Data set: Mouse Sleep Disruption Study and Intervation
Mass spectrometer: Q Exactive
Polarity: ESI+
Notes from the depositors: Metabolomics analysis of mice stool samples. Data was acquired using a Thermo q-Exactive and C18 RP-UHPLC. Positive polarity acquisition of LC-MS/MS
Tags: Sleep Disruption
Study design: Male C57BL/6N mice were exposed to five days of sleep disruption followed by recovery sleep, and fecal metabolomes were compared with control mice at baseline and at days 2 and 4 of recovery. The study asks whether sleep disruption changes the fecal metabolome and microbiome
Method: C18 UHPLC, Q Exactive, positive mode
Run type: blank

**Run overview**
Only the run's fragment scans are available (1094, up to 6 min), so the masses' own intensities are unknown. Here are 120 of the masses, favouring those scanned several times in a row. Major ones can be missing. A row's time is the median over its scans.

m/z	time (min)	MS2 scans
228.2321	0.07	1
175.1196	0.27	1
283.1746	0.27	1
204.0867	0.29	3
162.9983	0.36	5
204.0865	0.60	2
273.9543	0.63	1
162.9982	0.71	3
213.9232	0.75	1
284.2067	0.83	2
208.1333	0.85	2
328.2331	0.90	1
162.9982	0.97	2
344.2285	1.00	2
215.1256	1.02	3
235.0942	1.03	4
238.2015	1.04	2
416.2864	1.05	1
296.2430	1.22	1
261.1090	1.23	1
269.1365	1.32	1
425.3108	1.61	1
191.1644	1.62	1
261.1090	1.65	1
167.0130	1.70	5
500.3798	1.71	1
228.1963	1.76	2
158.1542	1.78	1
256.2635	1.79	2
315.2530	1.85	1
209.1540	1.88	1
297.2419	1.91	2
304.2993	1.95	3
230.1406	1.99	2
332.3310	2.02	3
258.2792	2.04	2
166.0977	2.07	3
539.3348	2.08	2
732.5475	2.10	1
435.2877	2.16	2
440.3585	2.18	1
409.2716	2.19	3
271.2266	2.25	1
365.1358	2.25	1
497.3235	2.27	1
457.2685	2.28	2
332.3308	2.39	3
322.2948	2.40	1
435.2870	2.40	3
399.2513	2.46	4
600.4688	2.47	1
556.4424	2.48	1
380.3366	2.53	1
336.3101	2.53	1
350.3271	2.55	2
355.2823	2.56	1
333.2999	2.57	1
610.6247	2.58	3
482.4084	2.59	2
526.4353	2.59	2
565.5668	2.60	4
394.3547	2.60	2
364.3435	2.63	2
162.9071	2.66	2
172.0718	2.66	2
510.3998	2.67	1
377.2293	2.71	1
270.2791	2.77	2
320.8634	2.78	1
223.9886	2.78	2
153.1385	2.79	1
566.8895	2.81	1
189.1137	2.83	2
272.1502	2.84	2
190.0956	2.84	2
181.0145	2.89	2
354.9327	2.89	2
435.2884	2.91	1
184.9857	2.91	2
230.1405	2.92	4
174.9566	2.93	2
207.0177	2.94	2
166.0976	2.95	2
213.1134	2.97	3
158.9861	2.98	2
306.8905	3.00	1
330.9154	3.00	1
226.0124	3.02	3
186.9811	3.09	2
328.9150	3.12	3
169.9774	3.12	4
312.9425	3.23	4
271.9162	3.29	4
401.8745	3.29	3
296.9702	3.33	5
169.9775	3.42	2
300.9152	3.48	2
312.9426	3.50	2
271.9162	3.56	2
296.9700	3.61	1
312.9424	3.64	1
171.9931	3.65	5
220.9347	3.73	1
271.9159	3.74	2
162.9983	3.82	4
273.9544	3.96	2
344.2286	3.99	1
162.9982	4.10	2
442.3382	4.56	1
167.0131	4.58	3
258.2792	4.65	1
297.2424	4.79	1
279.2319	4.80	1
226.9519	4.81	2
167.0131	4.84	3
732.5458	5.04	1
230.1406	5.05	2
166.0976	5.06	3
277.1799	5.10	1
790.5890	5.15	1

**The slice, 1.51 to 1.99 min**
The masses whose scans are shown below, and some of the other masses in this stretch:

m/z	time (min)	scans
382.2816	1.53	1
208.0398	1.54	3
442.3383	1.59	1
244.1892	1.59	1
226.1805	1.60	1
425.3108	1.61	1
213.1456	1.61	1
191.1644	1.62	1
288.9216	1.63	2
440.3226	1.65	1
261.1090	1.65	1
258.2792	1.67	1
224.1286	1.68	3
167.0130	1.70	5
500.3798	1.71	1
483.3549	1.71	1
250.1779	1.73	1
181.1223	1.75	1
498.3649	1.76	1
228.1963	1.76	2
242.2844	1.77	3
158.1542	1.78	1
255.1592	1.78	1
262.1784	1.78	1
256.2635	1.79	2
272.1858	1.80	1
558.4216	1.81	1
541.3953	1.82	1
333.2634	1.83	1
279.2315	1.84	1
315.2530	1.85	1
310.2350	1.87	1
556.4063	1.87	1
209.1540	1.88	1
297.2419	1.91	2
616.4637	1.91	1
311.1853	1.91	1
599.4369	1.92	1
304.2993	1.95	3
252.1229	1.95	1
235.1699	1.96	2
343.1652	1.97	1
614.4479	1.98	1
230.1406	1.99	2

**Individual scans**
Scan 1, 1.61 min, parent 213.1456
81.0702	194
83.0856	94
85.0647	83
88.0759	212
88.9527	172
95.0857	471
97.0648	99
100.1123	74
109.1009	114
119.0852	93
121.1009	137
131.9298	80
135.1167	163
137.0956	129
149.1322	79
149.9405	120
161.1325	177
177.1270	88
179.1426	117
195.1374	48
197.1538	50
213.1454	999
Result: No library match. No confident formula.

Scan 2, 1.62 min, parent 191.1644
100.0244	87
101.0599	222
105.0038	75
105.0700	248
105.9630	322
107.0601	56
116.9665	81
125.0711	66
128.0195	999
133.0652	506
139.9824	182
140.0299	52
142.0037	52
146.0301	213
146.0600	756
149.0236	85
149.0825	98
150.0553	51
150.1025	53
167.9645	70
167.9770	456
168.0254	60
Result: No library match. No confident formula.

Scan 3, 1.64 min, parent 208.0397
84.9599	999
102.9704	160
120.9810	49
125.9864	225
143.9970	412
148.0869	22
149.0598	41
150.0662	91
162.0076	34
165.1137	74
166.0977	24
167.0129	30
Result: Probably not a sample metabolite as such: calcium adduct ion, CaC7H10N3O2+.

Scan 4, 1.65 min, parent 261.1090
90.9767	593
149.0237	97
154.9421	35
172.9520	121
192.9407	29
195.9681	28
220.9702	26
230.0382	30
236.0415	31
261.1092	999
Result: Reads as inorganic or metal-containing ion.

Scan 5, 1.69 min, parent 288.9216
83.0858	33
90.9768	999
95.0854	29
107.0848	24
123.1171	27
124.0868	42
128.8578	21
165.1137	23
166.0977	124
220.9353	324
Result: Reads as inorganic or metal-containing ion. A better scan would help confirm this.

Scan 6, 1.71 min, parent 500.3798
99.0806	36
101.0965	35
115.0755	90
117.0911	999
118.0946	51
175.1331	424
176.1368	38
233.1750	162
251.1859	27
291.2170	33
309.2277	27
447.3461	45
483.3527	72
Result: [M+NH4]+ of C24H50O9: PPG (8), CC(O)COC(C)COC(C)COC(C)COC(C)COC(C)COC(C)COC(C)CO, or an isomer much like it. Class: Organooxygen compounds.
Candidates for C24H50O9 [M+NH4]+, with the chance of each: PPG (8), CC(O)COC(C)COC(C)COC(C)COC(C)COC(C)COC(C)COC(C)CO: 47%; OCCCOCCCOCCCOCCCOCCCOCCCOCCCOCCCO: 5%; CC(O)COC(C)COC(C)COC(C)COCC(C)OCC(C)OCC(C)OCC(C)O: 4%; none of these: 44%
Annotated peaks: 115.0755 C6H11O2+; 117.0911 C6H13O2+; 175.1331 C9H19O3+; 233.1750 C12H25O4+; 483.3527 C24H51O9+ (NH3 lost)

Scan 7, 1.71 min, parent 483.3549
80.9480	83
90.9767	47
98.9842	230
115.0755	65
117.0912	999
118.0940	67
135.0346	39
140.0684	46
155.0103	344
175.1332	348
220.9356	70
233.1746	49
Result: Appears at about the same time as scan 6, and together they fit one molecule, C24H50O9, as [M+NH4]+ there and [M+H]+ here. That would make the ion C24H51O9+.
Annotated peaks: 115.0755 C6H11O2+; 117.0912 C6H13O2+; 175.1332 C9H19O3+; 233.1746 C12H25O4+

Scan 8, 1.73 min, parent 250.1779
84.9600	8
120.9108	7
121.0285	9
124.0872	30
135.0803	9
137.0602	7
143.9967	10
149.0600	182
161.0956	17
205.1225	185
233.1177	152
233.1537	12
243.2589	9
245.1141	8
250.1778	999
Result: The ion is C13H25NNaO2+. Another ion of the same compound would help confirm this.

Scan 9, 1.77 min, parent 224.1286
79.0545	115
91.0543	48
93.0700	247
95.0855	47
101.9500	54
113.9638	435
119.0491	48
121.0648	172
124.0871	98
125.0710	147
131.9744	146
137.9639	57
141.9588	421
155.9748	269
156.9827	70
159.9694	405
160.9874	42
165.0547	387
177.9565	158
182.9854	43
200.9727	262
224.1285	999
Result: Best ion formula, uncertain: C12H18NO3+. Much of the strong signal is not assigned to this ion.

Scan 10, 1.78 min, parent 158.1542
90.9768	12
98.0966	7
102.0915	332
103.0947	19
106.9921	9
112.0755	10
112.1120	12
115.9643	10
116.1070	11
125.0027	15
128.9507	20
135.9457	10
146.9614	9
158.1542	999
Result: C9H20NO+; most likely C9H19NO as [M+H]+. No structure assigned. A better scan would help confirm this.
Annotated peaks: 102.0915 C5H12NO+ (C4H8 lost); 158.1542 precursor

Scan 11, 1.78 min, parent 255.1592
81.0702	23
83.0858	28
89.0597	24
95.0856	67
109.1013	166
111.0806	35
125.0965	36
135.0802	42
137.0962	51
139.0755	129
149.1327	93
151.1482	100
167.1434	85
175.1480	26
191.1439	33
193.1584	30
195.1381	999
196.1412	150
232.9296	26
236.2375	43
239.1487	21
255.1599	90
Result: C14H23O4+; most likely C14H22O4 as [M+H]+. No structure assigned.
Annotated peaks: 95.0856 C7H11+; 109.1013 C8H13+; 135.0802 C9H11O+; 137.0962 C9H13O+; 139.0755 C8H11O2+; 149.1327 C11H17+; 151.1482 C11H19+; 167.1434 C11H19O+ (C3H4O3 lost); 195.1381 C12H19O2+ (C2H4O2 lost); 255.1599 precursor

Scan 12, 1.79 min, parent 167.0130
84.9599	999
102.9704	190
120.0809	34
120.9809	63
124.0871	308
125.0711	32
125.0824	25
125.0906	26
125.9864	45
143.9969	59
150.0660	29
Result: Probably not a sample metabolite as such: calcium adduct ion, CaC5H7N2O2+.

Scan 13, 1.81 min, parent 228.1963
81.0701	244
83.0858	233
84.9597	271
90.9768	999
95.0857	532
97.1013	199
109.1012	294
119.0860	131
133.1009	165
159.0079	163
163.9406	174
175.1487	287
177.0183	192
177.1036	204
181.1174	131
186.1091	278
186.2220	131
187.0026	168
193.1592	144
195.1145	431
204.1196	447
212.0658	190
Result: The ion is C13H26NO2+. A better scan would help confirm this. Much of the strong signal is not assigned to this ion.

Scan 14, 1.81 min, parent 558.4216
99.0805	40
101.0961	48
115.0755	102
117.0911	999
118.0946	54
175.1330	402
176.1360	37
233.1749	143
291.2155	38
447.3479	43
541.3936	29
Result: Tentatively PPG (9), CC(O)COC(C)COC(C)COC(C)COC(C)COC(C)COC(C)COC(C)COC(C)CO or a related isomer (C27H56O10, [M+NH4]+).
Candidates for C27H56O10 [M+NH4]+, with the chance of each: PPG (9), CC(O)COC(C)COC(C)COC(C)COC(C)COC(C)COC(C)COC(C)COC(C)CO: 42%; none of these: 58%
Annotated peaks: 101.0961 C6H13O+; 115.0755 C6H11O2+; 117.0911 C6H13O2+; 175.1330 C9H19O3+; 233.1749 C12H25O4+

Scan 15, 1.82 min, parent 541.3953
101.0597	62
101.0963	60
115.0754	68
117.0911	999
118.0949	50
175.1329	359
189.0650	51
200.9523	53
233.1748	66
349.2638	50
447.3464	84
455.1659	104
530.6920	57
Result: Comes out with scan 14, and together they fit one molecule, C27H56O10, as [M+NH4]+ there and [M+H]+ here. [M+H]+ of C27H56O10; best candidate, uncertain: PPG (9), CC(O)COC(C)COC(C)COC(C)COC(C)COC(C)COC(C)COC(C)COC(C)CO.
Candidates for C27H56O10 [M+H]+, with the chance of each: PPG (9), CC(O)COC(C)COC(C)COC(C)COC(C)COC(C)COC(C)COC(C)COC(C)CO: 65%; none of these: 35%
Annotated peaks: 101.0597 C5H9O2+; 101.0963 C6H13O+; 115.0754 C6H11O2+; 117.0911 C6H13O2+; 175.1329 C9H19O3+; 233.1748 C12H25O4+

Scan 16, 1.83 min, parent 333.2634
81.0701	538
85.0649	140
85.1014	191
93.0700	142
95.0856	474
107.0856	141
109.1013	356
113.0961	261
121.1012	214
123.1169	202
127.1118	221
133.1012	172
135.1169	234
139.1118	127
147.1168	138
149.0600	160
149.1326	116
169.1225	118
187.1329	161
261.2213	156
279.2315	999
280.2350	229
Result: C18H37O5+; most likely C18H36O5 as [M+H]+. No structure assigned. Class: Fatty Acyls.
Candidates for C18H36O5 [M+H]+, with the chance of each: 9,11,12-trihydroxyoctadecanoic acid, CCCCCCC(O)C(O)CC(O)CCCCCCCC(=O)O: 9%; 10,11,12-trihydroxyoctadecanoic acid, CCCCCCC(O)C(O)C(O)CCCCCCCCC(=O)O: 6%; 9,10,12-trihydroxyoctadecanoic acid, CCCCCCC(O)CC(O)C(O)CCCCCCCC(=O)O: 5%; none of these: 80%
Annotated peaks: 81.0701 C6H9+; 85.0649 C5H9O+; 85.1014 C6H13+; 93.0700 C7H9+; 95.0856 C7H11+; 107.0856 C8H11+; 109.1013 C8H13+; 113.0961 C7H13O+; 121.1012 C9H13+; 123.1169 C9H15+; 127.1118 C8H15O+; 133.1012 C10H13+; 135.1169 C10H15+; 139.1118 C9H15O+; 147.1168 C11H15+; 149.1326 C11H17+; 169.1225 C10H17O2+; 187.1329 C10H19O3+; 261.2213 C18H29O+; 279.2315 C18H31O2+ (3 H2O lost)

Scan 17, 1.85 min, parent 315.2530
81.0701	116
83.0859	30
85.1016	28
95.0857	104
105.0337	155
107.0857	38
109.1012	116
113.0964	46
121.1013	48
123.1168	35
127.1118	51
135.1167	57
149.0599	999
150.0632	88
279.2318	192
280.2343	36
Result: The ion is C18H35O4+.

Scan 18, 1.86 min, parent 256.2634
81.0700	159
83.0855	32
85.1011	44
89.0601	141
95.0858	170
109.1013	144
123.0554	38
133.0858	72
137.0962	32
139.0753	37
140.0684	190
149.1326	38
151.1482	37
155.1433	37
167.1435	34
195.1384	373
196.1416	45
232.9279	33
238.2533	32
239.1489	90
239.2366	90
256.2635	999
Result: The ion is C16H34NO+.

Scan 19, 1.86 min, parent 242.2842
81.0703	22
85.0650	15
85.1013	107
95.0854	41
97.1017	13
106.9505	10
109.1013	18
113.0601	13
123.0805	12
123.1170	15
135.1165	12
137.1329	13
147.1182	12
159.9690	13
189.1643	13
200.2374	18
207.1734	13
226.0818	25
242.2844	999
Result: The ion is C16H36N+. A better scan would help confirm this.

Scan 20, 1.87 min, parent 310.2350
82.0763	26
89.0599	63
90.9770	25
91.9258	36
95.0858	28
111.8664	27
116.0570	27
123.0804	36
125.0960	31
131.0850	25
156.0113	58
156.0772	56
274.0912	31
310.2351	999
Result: The ion is C16H33NNaO3+. Another ion of the same compound would help confirm this.

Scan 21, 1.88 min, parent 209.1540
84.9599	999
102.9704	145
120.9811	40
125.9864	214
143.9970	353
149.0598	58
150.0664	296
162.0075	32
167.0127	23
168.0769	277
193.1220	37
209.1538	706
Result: The ion is C13H21O2+. A better scan would help confirm this. Much of the strong signal is not assigned to this ion.

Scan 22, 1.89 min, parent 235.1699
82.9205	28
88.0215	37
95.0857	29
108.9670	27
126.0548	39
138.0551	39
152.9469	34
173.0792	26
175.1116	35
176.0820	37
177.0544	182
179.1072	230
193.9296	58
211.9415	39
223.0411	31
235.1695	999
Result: Best ion formula, uncertain: C15H23O2+.

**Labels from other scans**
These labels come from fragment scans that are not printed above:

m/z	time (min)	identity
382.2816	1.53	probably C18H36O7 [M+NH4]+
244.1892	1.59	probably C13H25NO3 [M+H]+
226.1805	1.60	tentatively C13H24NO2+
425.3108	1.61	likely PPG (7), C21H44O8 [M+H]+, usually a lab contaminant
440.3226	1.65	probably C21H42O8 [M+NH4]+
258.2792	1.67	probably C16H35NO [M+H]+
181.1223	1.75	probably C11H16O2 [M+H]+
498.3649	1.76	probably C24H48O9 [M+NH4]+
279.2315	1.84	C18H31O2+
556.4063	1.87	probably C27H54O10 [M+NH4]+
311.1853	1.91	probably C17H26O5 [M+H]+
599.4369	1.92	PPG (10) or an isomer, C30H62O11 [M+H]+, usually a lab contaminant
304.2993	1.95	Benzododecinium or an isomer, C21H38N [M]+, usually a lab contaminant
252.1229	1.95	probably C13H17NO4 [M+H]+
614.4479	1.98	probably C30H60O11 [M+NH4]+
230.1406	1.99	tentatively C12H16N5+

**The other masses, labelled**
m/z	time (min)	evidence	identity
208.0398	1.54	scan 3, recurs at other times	probably a calcium adduct ion (perhaps background, or a peak's tail)
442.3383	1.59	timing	probably [M+NH4]+ of the molecule that gives 425.3108 (likely PPG (7)), usually a lab contaminant
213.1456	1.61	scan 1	unlabelled
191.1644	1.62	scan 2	unlabelled
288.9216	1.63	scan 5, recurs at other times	probably an inorganic or metal-containing ion (perhaps background, or a peak's tail)
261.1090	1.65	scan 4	probably an inorganic or metal-containing ion
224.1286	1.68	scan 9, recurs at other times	tentatively C12H18NO3+ (the spectrum may be mixed) (perhaps background, or a peak's tail)
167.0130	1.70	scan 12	probably a calcium adduct ion
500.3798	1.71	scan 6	PPG (8) or an isomer, C24H50O9 [M+NH4]+, usually a lab contaminant
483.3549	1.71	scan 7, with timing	probably [M+H]+ of the molecule that gives 500.3798 (PPG (8) or an isomer), usually a lab contaminant
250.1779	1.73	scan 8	probably C13H25NNaO2+
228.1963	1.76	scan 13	probably C13H26NO2+ (the spectrum may be mixed)
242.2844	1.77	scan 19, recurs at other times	probably C16H36N+ (perhaps background, or a peak's tail)
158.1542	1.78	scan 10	probably C9H19NO [M+H]+
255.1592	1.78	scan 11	probably C14H22O4 [M+H]+
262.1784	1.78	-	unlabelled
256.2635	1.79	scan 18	probably C16H34NO+
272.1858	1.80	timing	probably [M+NH4]+ of the molecule that gives 255.1592 (C14H22O4)
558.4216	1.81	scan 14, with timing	probably [M+NH4]+ of the molecule that gives 541.3953 (tentatively PPG (9)), usually a lab contaminant
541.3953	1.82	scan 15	tentatively PPG (9), C27H56O10 [M+H]+, usually a lab contaminant
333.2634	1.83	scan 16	probably C18H36O5 [M+H]+
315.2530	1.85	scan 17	probably C18H35O4+
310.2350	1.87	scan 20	probably C16H33NNaO3+
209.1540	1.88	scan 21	probably C13H21O2+ (the spectrum may be mixed)
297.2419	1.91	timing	probably [M+H-2H2O]+ of the molecule that gives 333.2634 (C18H36O5)
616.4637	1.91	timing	probably [M+NH4]+ of the molecule that gives 599.4369 (PPG (10) or an isomer), usually a lab contaminant
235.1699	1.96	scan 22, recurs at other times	tentatively C15H23O2+ (perhaps background, or a peak's tail)
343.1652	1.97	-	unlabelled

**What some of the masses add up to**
- At 1.61 min, 2 masses probably come from one molecule, likely PPG (7) (C21H44O8), usually a lab contaminant: 425.3108 [M+H]+ and 442.3383 [M+NH4]+.
- At 1.71 min, 2 masses probably come from one molecule, PPG (8) or an isomer (C24H50O9), usually a lab contaminant: 500.3798 [M+NH4]+ and 483.3549 [M+H]+.
- At 1.78 min, 2 masses probably come from one molecule, C14H22O4: 255.1592 [M+H]+ and 272.1858 [M+NH4]+.
- At 1.82 min, 2 masses probably come from one molecule, tentatively PPG (9) (C27H56O10), usually a lab contaminant: 541.3953 [M+H]+ and 558.4216 [M+NH4]+.
- At 1.83 min, 2 masses probably come from one molecule, C18H36O5: 333.2634 [M+H]+ and 297.2419 [M+H-2H2O]+.
- At 1.92 min, 2 masses probably come from one molecule, PPG (10) or an isomer (C30H62O11), usually a lab contaminant: 599.4369 [M+H]+ and 616.4637 [M+NH4]+.